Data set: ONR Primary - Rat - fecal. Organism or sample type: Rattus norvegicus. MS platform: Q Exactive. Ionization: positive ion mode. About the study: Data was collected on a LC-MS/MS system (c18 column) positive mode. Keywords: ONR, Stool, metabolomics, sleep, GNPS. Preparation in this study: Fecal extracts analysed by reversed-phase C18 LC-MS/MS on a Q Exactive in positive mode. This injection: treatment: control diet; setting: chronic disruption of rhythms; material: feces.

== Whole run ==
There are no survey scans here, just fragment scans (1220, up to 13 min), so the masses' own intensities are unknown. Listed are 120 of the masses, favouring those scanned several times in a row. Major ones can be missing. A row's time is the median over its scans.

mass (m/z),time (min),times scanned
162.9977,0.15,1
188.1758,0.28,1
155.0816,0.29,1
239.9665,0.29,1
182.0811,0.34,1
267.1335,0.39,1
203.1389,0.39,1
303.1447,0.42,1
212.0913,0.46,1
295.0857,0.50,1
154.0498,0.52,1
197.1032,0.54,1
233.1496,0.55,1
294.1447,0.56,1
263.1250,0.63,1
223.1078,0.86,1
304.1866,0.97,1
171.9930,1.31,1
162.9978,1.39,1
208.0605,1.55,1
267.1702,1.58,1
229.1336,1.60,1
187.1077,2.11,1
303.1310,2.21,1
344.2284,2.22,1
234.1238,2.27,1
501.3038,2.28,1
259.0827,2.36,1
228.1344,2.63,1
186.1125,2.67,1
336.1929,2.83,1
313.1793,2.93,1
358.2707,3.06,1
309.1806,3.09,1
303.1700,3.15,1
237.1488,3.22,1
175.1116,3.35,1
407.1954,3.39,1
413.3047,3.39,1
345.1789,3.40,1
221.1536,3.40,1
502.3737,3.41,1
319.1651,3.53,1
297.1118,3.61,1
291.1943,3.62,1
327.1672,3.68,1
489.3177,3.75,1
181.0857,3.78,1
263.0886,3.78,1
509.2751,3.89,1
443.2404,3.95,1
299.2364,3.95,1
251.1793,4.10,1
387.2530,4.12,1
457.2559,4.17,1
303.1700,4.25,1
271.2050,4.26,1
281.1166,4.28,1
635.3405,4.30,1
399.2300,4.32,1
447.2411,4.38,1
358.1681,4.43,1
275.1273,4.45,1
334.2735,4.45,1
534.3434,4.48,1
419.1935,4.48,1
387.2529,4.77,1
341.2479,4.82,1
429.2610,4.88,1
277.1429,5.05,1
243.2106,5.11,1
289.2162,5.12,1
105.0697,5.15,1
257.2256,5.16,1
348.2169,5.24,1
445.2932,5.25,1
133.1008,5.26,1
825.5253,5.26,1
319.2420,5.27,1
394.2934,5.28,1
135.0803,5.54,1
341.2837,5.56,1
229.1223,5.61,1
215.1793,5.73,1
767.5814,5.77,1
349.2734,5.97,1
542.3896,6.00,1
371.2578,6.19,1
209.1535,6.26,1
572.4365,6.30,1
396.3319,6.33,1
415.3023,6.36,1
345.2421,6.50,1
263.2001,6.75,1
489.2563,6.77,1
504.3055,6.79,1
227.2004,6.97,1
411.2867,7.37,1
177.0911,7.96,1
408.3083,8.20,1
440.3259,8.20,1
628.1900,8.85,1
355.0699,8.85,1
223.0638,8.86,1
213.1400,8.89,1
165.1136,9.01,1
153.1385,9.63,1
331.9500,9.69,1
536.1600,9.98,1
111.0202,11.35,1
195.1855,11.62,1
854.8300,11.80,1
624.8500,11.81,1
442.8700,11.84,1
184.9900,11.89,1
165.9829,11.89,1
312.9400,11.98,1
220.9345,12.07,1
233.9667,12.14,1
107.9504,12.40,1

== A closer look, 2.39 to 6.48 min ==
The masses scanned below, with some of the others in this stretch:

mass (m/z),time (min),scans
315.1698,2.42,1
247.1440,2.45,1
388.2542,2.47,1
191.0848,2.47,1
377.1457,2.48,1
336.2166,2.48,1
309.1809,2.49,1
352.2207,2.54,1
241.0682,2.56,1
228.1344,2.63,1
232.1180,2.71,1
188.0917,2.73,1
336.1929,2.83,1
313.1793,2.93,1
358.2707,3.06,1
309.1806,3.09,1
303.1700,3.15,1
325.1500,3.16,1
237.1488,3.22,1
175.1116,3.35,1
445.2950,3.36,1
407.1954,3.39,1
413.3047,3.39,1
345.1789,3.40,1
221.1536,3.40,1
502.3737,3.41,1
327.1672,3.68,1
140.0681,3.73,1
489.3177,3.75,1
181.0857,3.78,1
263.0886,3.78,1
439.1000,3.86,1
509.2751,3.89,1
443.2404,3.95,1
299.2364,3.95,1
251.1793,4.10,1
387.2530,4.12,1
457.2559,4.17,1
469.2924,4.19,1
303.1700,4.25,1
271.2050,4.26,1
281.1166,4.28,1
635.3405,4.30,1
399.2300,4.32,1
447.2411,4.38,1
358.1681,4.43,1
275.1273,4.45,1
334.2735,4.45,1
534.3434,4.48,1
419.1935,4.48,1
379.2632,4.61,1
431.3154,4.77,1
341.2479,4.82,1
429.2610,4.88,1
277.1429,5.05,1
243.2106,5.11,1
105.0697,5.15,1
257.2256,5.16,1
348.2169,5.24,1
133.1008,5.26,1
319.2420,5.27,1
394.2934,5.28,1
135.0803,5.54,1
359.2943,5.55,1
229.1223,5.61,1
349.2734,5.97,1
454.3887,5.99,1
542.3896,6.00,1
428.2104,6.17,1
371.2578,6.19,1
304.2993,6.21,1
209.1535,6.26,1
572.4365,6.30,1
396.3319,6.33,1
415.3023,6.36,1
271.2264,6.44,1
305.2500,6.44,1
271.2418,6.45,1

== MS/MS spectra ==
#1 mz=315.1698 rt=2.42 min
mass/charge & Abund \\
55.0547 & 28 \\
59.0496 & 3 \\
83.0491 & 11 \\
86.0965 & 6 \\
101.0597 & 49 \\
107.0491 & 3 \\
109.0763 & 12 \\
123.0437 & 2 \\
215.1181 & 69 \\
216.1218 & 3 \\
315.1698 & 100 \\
Best ion formula, uncertain: C18H23N2O3+.
Peaks: 55.0547 C4H7+; 59.0496 C3H7O+; 83.0491 C5H7O+; 86.0965 C5H12N+; 101.0597 C5H9O2+; 107.0491 C7H7O+; 109.0763 C6H9N2+; 215.1181 C13H15N2O+; 315.1698 C18H23N2O3+ (precursor)

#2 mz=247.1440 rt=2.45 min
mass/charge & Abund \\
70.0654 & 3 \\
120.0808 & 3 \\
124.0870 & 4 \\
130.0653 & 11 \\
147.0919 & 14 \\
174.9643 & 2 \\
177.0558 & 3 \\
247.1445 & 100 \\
Ion formula C14H19N2O2+; adduct and structure open.
Peaks: 70.0654 C4H8N+; 120.0808 C8H10N+; 130.0653 C9H8N+; 147.0919 C9H11N2+; 247.1445 C14H19N2O2+ (precursor)

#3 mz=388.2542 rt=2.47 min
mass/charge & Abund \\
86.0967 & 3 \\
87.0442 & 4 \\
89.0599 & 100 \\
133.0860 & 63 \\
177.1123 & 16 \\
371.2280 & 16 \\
[M+NH4]+ of C16H34O9: Octaethylene glycol, OCCOCCOCCOCCOCCOCCOCCOCCO.
Peaks: 89.0599 C4H9O2+ from *CCOCCO; 133.0860 C6H13O3+ from *CCOCCOCCO; 177.1123 C8H17O4+ from *CCOCCOCCOCCO; 371.2280 C16H35O9+ loss of NH3
Ranked candidates for C16H34O9 [M+NH4]+: Octaethylene glycol, OCCOCCOCCOCCOCCOCCOCCOCCO: 90%; none of these: 10%

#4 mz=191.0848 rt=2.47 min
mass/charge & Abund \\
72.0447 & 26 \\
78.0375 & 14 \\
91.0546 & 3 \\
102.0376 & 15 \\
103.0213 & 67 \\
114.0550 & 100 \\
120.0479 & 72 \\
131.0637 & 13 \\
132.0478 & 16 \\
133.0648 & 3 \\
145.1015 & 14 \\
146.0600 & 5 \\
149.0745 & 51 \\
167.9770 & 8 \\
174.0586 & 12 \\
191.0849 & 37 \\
Likely formula C7H14N2O2S ([M+H]+, ion C7H15N2O2S+).
Peaks: 72.0447 C3H6NO+; 78.0375 C2H8NS+; 102.0376 C4H8NS+ loss of C3H7NO2; 103.0213 C4H7OS+ loss of C3H8N2O; 114.0550 C5H8NO2+ loss of C2H7NS; 120.0479 C4H10NOS+ loss of C3H5NO; 131.0637 C5H11N2S+ loss of C2H4O2; 132.0478 C5H10NOS+ loss of C2H5NO; 149.0745 C5H13N2OS+ loss of C2H2O; 174.0586 C7H12NO2S+ loss of NH3; 191.0849 C7H15N2O2S+ (precursor)
Ranked candidates for C7H14N2O2S [M+H]+: S-[2-(3-aminopropanoylamino)ethyl] ethanethioate, CC(=O)SCCNC(=O)CCN: 38%; CC(=O)NCCC(=O)SCCN (in silico): 4%; none of these: 58%

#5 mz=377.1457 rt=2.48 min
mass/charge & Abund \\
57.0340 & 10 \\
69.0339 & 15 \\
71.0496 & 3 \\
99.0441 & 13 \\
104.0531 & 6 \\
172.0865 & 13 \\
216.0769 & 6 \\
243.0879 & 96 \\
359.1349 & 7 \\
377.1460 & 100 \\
C17H20N4O6, seen as [M+H]+. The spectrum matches Riboflavin, Cc1cc2nc3c(O)nc(=O)nc-3n(CC(O)C(O)C(O)CO)c2cc1C (MSI level 2).
Peaks: 57.0340 C3H5O+; 69.0339 C4H5O+; 71.0496 C4H7O+; 99.0441 C5H7O2+; 172.0865 C10H10N3+; 216.0769 C11H10N3O2+; 243.0879 C12H11N4O2+ from *n1c2nc(=O)nc(O)c-2nc2cc(C)c(C)cc21; 359.1349 C17H19N4O5+ loss of H2O; 377.1460 C17H21N4O6+ (precursor)

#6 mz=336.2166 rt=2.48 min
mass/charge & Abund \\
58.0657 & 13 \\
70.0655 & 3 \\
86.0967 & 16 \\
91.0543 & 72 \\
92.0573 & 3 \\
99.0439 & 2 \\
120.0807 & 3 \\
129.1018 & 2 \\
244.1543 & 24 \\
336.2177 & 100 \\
Best ion formula, uncertain: C19H30NO4+.
Peaks: 58.0657 C3H8N+; 70.0655 C4H8N+; 86.0967 C5H12N+; 91.0543 C7H7+; 120.0807 C8H10N+; 244.1543 C12H22NO4+ loss of C7H8; 336.2177 C19H30NO4+ (precursor)

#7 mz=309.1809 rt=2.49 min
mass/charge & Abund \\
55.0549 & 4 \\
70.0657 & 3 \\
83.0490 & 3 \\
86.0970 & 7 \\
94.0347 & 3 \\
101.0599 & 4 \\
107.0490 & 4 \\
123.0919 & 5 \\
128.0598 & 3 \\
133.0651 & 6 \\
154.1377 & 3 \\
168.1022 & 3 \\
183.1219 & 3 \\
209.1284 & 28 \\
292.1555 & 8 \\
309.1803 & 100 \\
Ion formula C16H25N2O4+; adduct and structure open.
Peaks: 55.0549 C4H7+; 70.0657 C4H8N+; 83.0490 C5H7O+; 86.0970 C5H12N+; 101.0599 C5H9O2+; 107.0490 C7H7O+; 123.0919 C7H11N2+; 133.0651 C9H9O+; 168.1022 C9H14NO2+; 209.1284 C11H17N2O2+; 292.1555 C16H22NO4+ loss of NH3; 309.1803 C16H25N2O4+ (precursor)

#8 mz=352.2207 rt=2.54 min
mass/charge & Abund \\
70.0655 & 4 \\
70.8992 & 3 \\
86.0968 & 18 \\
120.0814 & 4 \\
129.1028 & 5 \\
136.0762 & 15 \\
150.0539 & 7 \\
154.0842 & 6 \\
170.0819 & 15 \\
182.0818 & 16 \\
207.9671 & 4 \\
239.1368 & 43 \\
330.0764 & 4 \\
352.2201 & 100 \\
Likely formula C16H31N3O4 ([M+Na]+, ion C16H31N3NaO4+).
Peaks: 70.0655 C4H8N+; 86.0968 C5H12N+; 120.0814 C8H10N+; 129.1028 C6H13N2O+; 136.0762 C8H10NO+; 154.0842 C6H13NNaO2+; 170.0819 C8H12NO3+; 182.0818 C9H12NO3+; 239.1368 C10H20N2NaO3+; 352.2201 C16H31N3NaO4+ (precursor)
Ranked candidates for C16H31N3O4 [M+Na]+: Val-Val-Leu, CC(C)CC(NC(=O)C(NC(=O)C(N)C(C)C)C(C)C)C(=O)O: 5%; Val-Val-Ile, CCC(C)C(NC(=O)C(NC(=O)C(N)C(C)C)C(C)C)C(=O)O: 5%; none of these: 90%

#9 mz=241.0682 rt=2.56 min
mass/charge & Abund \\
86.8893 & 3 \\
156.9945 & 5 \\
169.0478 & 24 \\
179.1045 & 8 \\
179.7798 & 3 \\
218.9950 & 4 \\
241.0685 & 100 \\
Likely formula C9H14O6 ([M+Na]+, ion C9H14NaO6+).
Peaks: 169.0478 C6H10NaO4+ loss of C3H4O2; 241.0685 C9H14NaO6+ (precursor)

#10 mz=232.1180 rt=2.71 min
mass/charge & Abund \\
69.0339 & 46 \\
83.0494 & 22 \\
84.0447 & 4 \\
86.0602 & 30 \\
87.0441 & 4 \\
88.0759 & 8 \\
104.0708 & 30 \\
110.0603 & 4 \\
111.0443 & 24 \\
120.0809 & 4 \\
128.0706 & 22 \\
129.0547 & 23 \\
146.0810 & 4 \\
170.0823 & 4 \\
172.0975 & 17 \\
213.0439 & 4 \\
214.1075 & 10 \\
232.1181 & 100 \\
Ion formula C10H18NO5+; adduct and structure open.
Peaks: 69.0339 C4H5O+; 83.0494 C5H7O+; 84.0447 C4H6NO+; 86.0602 C4H8NO+; 87.0441 C4H7O2+; 88.0759 C4H10NO+; 104.0708 C4H10NO2+; 110.0603 C6H8NO+; 111.0443 C6H7O2+; 120.0809 C8H10N+; 128.0706 C6H10NO2+; 129.0547 C6H9O3+; 146.0810 C6H12NO3+ loss of C4H6O2; 170.0823 C8H12NO3+ loss of C2H6O2; 172.0975 C8H14NO3+ loss of C2H4O2; 214.1075 C10H16NO4+ loss of H2O; 232.1181 C10H18NO5+ (precursor)

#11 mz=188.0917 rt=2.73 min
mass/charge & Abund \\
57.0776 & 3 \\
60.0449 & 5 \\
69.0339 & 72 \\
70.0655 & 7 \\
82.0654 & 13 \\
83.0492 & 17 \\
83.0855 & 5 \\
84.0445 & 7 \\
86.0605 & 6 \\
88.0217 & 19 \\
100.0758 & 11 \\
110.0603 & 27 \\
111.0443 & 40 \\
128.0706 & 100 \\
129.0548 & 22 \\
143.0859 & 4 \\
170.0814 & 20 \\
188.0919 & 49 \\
Ion formula C8H14NO4+; adduct and structure open.
Peaks: 60.0449 C2H6NO+; 69.0339 C4H5O+; 70.0655 C4H8N+; 82.0654 C5H8N+; 83.0492 C5H7O+; 83.0855 C6H11+; 84.0445 C4H6NO+; 86.0605 C4H8NO+; 100.0758 C5H10NO+ loss of C3H4O3; 110.0603 C6H8NO+ loss of C2H6O3; 111.0443 C6H7O2+ loss of C2H7NO2; 128.0706 C6H10NO2+ loss of C2H4O2; 129.0548 C6H9O3+ loss of C2H5NO; 170.0814 C8H12NO3+ loss of H2O; 188.0919 C8H14NO4+ (precursor)

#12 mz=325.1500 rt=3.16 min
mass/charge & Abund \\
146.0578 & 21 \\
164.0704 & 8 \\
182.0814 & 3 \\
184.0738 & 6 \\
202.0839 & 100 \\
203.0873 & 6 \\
Likely formula C17H22N2O3 ([M+Na]+, ion C17H22N2NaO3+).
Peaks: 146.0578 C7H9NNaO+; 164.0704 C9H10NO2+; 202.0839 C10H13NNaO2+

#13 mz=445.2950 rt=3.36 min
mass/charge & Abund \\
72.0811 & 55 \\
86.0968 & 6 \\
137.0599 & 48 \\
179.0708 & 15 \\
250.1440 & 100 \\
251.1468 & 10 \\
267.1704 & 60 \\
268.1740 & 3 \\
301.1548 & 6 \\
Ion formula C27H41O5+; adduct and structure open. A better scan would help confirm this. Some main peaks are unassigned, so the spectrum may be mixed.

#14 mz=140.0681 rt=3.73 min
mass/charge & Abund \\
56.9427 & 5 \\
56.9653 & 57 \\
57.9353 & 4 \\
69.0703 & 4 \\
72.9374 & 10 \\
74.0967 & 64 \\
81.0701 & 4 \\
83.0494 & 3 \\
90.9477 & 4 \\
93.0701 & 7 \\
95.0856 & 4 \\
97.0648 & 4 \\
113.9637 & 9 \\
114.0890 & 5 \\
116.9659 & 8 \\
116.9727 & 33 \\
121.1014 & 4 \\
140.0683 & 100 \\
Best ion formula, uncertain: C5H11NNaO2+. The call may need more than this one scan. Some main peaks are unassigned, so the spectrum may be mixed.

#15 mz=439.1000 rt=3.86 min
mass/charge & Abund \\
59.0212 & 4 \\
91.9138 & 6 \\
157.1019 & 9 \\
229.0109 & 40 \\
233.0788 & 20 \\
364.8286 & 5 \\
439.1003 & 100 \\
Likely formula C21H20O9 ([M+Na]+, ion C21H20NaO9+).
Peaks: 157.1019 C12H13+; 229.0109 C10H6NaO5+; 233.0788 C11H14NaO4+; 439.1003 C21H20NaO9+ (precursor)
Ranked candidates for C21H20O9 [M+Na]+: Cleomiscosin C, COc1cc(C2Oc3c(OC)cc4ccc(=O)oc4c3OC2CO)cc(OC)c1O: 21%; COc1cc2ccc(=O)oc2c2c1OC(CO)C(c1ccc(O)c(OC)c1OC)O2: 17%; Aleuritin, COc1cc(C2Oc3c(OC)cc4oc(=O)ccc4c3OC2CO)cc(OC)c1O: 9%; COc1cc(C2Oc3c(c(CO)cc4ccc(=O)oc34)OC2CO)cc(CO)c1O: 8%; COc1cc(C2Oc3c(CO)cc4ccc(=O)oc4c3OC2CO)cc(CO)c1O: 8%; none of these: 37%

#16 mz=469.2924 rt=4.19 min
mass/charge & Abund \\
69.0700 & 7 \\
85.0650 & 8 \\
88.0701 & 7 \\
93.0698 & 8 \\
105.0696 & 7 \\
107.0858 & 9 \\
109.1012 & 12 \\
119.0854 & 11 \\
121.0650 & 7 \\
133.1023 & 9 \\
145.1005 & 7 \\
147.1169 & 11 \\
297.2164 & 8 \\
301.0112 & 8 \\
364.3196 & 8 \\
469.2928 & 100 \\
Ion formula C27H42NaO5+; adduct and structure open. Another ion of the same compound would help confirm this.
Peaks: 69.0700 C5H9+; 85.0650 C5H9O+; 93.0698 C7H9+; 105.0696 C8H9+; 107.0858 C8H11+; 109.1012 C8H13+; 119.0854 C9H11+; 121.0650 C8H9O+; 145.1005 C11H13+; 147.1169 C11H15+; 469.2928 C27H42NaO5+ (precursor)

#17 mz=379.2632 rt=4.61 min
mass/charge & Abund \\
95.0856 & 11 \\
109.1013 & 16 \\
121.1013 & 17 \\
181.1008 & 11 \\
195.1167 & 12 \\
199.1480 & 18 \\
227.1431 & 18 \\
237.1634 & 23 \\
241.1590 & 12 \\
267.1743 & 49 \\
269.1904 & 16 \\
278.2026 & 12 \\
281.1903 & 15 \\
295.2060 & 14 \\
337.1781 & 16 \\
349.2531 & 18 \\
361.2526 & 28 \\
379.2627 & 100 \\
Precursor ion composition C26H35O2+; no structure assigned.
Peaks: 95.0856 C7H11+; 109.1013 C8H13+; 121.1013 C9H13+; 181.1008 C14H13+; 195.1167 C15H15+; 199.1480 C15H19+; 227.1431 C16H19O+; 237.1634 C18H21+; 241.1590 C17H21O+; 267.1743 C19H23O+; 269.1904 C19H25O+; 278.2026 C21H26+•; 281.1903 C20H25O+ loss of C6H10O; 295.2060 C21H27O+ loss of C5H8O; 349.2531 C25H33O+ loss of CH2O; 361.2526 C26H33O+ loss of H2O; 379.2627 C26H35O2+ (precursor)

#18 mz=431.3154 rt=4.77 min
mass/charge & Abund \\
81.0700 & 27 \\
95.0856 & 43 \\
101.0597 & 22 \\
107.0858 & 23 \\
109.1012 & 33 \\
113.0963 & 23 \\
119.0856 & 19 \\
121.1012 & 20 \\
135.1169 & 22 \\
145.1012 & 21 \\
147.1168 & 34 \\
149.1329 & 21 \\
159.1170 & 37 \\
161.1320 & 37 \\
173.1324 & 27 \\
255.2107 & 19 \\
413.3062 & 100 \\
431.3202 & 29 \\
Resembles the [M+H-2H2O]+ spectrum of Muricholic acid (CC(CCC(=O)O)C1CCC2C3C(O)C(O)C4CC(O)CCC4(C)C3CCC12C, m/z 373.2737); the precursor differs by +C3H6O. That gives C27H43O4+. The scaffold is a hypothesis.
Peaks: 81.0700 C6H9+; 95.0856 C7H11+; 101.0597 C5H9O2+; 107.0858 C8H11+; 109.1012 C8H13+; 113.0963 C7H13O+; 119.0856 C9H11+; 121.1012 C9H13+; 135.1169 C10H15+; 145.1012 C11H13+; 147.1168 C11H15+; 149.1329 C11H17+; 159.1170 C12H15+; 161.1320 C12H17+; 173.1324 C13H17+; 255.2107 C19H27+; 413.3062 C27H41O3+ loss of H2O; 431.3202 C27H43O4+ (precursor)

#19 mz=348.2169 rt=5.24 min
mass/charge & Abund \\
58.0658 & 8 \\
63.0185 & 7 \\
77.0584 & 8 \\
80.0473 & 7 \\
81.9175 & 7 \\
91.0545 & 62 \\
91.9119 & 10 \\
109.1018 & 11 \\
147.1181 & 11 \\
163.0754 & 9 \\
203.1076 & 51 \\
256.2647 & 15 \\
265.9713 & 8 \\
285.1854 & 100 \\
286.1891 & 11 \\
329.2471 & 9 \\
Best ion formula, uncertain: C20H30NO4+. Another ion of the same compound would help confirm this.
Peaks: 91.0545 C7H7+; 109.1018 C8H13+; 163.0754 C10H11O2+; 203.1076 C13H15O2+; 285.1854 C19H25O2+ loss of CH5NO2

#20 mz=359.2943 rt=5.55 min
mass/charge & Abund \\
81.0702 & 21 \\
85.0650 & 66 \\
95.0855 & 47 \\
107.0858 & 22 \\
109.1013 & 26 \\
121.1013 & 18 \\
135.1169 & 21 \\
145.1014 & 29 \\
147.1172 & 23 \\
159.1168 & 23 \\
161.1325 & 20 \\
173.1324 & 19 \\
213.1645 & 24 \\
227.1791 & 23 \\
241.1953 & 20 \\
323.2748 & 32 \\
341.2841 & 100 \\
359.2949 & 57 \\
Ion formula C24H39O2+; adduct and structure open.
Peaks: 81.0702 C6H9+; 85.0650 C5H9O+; 95.0855 C7H11+; 107.0858 C8H11+; 109.1013 C8H13+; 121.1013 C9H13+; 135.1169 C10H15+; 145.1014 C11H13+; 147.1172 C11H15+; 159.1168 C12H15+; 161.1325 C12H17+; 173.1324 C13H17+; 213.1645 C16H21+; 227.1791 C17H23+; 241.1953 C18H25+; 323.2748 C24H35+ loss of 2 H2O; 341.2841 C24H37O+ loss of H2O; 359.2949 C24H39O2+ (precursor)
Ranked candidates: CC(CCCO)C1CCC2=C3CCC4CC(O)CCC4(C)C3CC(O)C21C as [M+H-H2O]+: 17%; 5beta-Cholane-3alpha,7alpha,12alpha,24-tetrol, CC(CCCO)C1CCC2C3C(O)CC4CC(O)CCC4(C)C3CC(O)C12C as [M+H-2H2O]+: 7%; none of these: 76%

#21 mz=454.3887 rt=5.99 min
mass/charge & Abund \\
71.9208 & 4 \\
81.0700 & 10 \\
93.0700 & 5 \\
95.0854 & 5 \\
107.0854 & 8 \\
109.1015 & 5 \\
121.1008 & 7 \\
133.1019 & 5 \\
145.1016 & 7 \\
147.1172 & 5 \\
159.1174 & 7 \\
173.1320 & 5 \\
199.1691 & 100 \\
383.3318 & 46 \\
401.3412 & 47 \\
Ion formula C27H52NO4+; adduct and structure open. Class: Steroids and steroid derivatives.
Peaks: 81.0700 C6H9+; 93.0700 C7H9+; 95.0854 C7H11+; 107.0854 C8H11+; 109.1015 C8H13+; 121.1008 C9H13+; 133.1019 C10H13+; 145.1016 C11H13+; 147.1172 C11H15+; 159.1174 C12H15+; 173.1320 C13H17+; 199.1691 C12H23O2+; 383.3318 C27H43O+; 401.3412 C27H45O2+ loss of 2 H2O + NH3

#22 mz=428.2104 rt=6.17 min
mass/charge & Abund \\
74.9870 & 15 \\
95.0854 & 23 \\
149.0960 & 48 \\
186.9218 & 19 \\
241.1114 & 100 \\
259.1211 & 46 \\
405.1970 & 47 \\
Small ions: 149.0960 C10H13O+, 95.0854 C7H11+.

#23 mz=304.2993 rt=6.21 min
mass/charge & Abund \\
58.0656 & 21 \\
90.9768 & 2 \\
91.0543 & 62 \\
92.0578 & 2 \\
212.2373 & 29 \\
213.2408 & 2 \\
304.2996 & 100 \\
Ion formula C21H38N+; adduct and structure open.
Peaks: 58.0656 C3H8N+; 91.0543 C7H7+; 212.2373 C14H30N+ loss of C7H8; 304.2996 C21H38N+ (precursor)

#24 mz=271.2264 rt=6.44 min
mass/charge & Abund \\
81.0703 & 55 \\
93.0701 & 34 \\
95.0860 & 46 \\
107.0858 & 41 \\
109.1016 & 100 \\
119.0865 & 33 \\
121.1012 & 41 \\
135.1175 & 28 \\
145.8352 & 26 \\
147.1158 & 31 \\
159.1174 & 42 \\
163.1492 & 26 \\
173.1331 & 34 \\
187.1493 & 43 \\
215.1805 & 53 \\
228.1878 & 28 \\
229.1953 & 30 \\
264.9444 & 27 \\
Ion formula C16H31O3+; adduct and structure open.
Peaks: 81.0703 C6H9+; 93.0701 C7H9+; 95.0860 C7H11+; 107.0858 C8H11+; 109.1016 C8H13+; 119.0865 C9H11+; 121.1012 C9H13+; 135.1175 C10H15+; 173.1331 C13H17+

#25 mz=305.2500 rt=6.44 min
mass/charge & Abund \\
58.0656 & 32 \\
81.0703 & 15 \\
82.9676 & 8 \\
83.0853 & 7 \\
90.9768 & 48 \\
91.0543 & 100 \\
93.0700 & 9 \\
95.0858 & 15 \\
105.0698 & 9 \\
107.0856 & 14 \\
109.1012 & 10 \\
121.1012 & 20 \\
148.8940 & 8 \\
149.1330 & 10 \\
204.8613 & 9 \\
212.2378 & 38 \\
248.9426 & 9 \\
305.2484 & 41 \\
Small ions: 105.0698 C8H9+, 95.0858 C7H11+, 93.0700 C7H9+, 91.0543 C7H7+, 83.0853 C6H11+, 81.0703 C6H9+, 58.0656 C3H8N+.

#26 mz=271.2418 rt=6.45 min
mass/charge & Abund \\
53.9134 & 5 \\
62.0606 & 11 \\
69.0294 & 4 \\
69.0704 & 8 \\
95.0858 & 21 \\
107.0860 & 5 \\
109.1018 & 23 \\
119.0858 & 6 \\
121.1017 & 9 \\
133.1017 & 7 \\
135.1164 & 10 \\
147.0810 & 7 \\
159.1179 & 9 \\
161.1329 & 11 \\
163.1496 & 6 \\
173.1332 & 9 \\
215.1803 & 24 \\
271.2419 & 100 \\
Ion formula C20H31+; adduct and structure open.
Peaks: 69.0704 C5H9+; 95.0858 C7H11+; 107.0860 C8H11+; 109.1018 C8H13+; 119.0858 C9H11+; 121.1017 C9H13+; 133.1017 C10H13+; 135.1164 C10H15+; 159.1179 C12H15+; 161.1329 C12H17+; 173.1332 C13H17+ loss of C7H14; 215.1803 C16H23+ loss of C4H8; 271.2419 C20H31+ (precursor)

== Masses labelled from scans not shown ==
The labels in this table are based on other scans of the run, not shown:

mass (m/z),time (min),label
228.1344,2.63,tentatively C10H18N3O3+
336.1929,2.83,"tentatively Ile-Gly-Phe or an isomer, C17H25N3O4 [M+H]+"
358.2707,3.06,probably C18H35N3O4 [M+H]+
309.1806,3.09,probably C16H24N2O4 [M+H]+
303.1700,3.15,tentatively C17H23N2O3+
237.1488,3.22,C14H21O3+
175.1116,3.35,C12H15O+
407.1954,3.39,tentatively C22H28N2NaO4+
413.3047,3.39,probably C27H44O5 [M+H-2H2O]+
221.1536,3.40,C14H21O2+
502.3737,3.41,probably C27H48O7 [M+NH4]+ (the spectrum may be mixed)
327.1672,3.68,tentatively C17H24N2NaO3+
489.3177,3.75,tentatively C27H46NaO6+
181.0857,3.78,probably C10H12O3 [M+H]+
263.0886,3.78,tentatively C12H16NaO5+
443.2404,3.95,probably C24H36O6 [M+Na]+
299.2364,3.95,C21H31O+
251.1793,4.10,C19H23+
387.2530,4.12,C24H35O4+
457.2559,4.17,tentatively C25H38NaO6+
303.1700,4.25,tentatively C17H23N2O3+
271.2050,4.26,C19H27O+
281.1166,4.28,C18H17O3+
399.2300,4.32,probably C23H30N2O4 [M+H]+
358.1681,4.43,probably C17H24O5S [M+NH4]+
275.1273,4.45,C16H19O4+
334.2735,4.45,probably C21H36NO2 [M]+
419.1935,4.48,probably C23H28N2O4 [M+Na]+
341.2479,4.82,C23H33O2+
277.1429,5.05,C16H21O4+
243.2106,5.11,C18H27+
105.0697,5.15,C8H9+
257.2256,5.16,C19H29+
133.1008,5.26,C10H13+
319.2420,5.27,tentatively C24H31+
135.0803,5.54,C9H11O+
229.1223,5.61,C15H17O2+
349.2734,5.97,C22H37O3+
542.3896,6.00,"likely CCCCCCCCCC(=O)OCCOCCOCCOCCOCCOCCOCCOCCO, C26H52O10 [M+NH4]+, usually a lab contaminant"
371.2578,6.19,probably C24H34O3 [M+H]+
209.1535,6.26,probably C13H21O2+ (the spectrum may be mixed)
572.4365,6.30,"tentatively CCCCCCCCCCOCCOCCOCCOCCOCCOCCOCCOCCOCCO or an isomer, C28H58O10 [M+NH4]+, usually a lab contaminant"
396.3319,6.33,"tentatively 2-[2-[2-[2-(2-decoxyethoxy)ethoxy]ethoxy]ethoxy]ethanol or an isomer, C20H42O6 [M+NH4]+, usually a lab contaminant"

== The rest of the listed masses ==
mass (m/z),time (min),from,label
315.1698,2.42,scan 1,tentatively C18H23N2O3+
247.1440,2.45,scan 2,C14H19N2O2+
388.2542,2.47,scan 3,"Octaethylene glycol, C16H34O9 [M+NH4]+, usually a lab contaminant"
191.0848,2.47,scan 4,probably C7H14N2O2S [M+H]+
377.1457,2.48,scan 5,"putatively Riboflavin, C17H20N4O6 [M+H]+"
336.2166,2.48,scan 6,tentatively C19H30NO4+
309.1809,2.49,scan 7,C16H25N2O4+
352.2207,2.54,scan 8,probably C16H31N3O4 [M+Na]+
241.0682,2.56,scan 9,probably C9H14O6 [M+Na]+
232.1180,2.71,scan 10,C10H18NO5+
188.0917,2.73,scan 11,C8H14NO4+
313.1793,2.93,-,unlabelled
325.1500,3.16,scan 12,probably C17H22N2O3 [M+Na]+
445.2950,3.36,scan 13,probably C27H41O5+ (the spectrum may be mixed)
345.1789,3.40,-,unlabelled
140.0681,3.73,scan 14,tentatively C5H11NNaO2+ (the spectrum may be mixed)
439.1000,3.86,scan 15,probably C21H20O9 [M+Na]+
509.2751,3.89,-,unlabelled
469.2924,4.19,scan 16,probably C27H42NaO5+
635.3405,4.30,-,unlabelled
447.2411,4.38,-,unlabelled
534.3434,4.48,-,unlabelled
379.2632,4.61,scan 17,C26H35O2+
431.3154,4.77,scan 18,C27H43O4+
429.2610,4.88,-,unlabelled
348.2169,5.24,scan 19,tentatively C20H30NO4+
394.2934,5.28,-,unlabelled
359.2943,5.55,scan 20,C24H39O2+
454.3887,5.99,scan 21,C27H52NO4+
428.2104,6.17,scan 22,unlabelled
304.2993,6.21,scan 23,C21H38N+
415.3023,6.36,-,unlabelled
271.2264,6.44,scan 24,C16H31O3+
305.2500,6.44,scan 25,unlabelled
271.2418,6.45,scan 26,C20H31+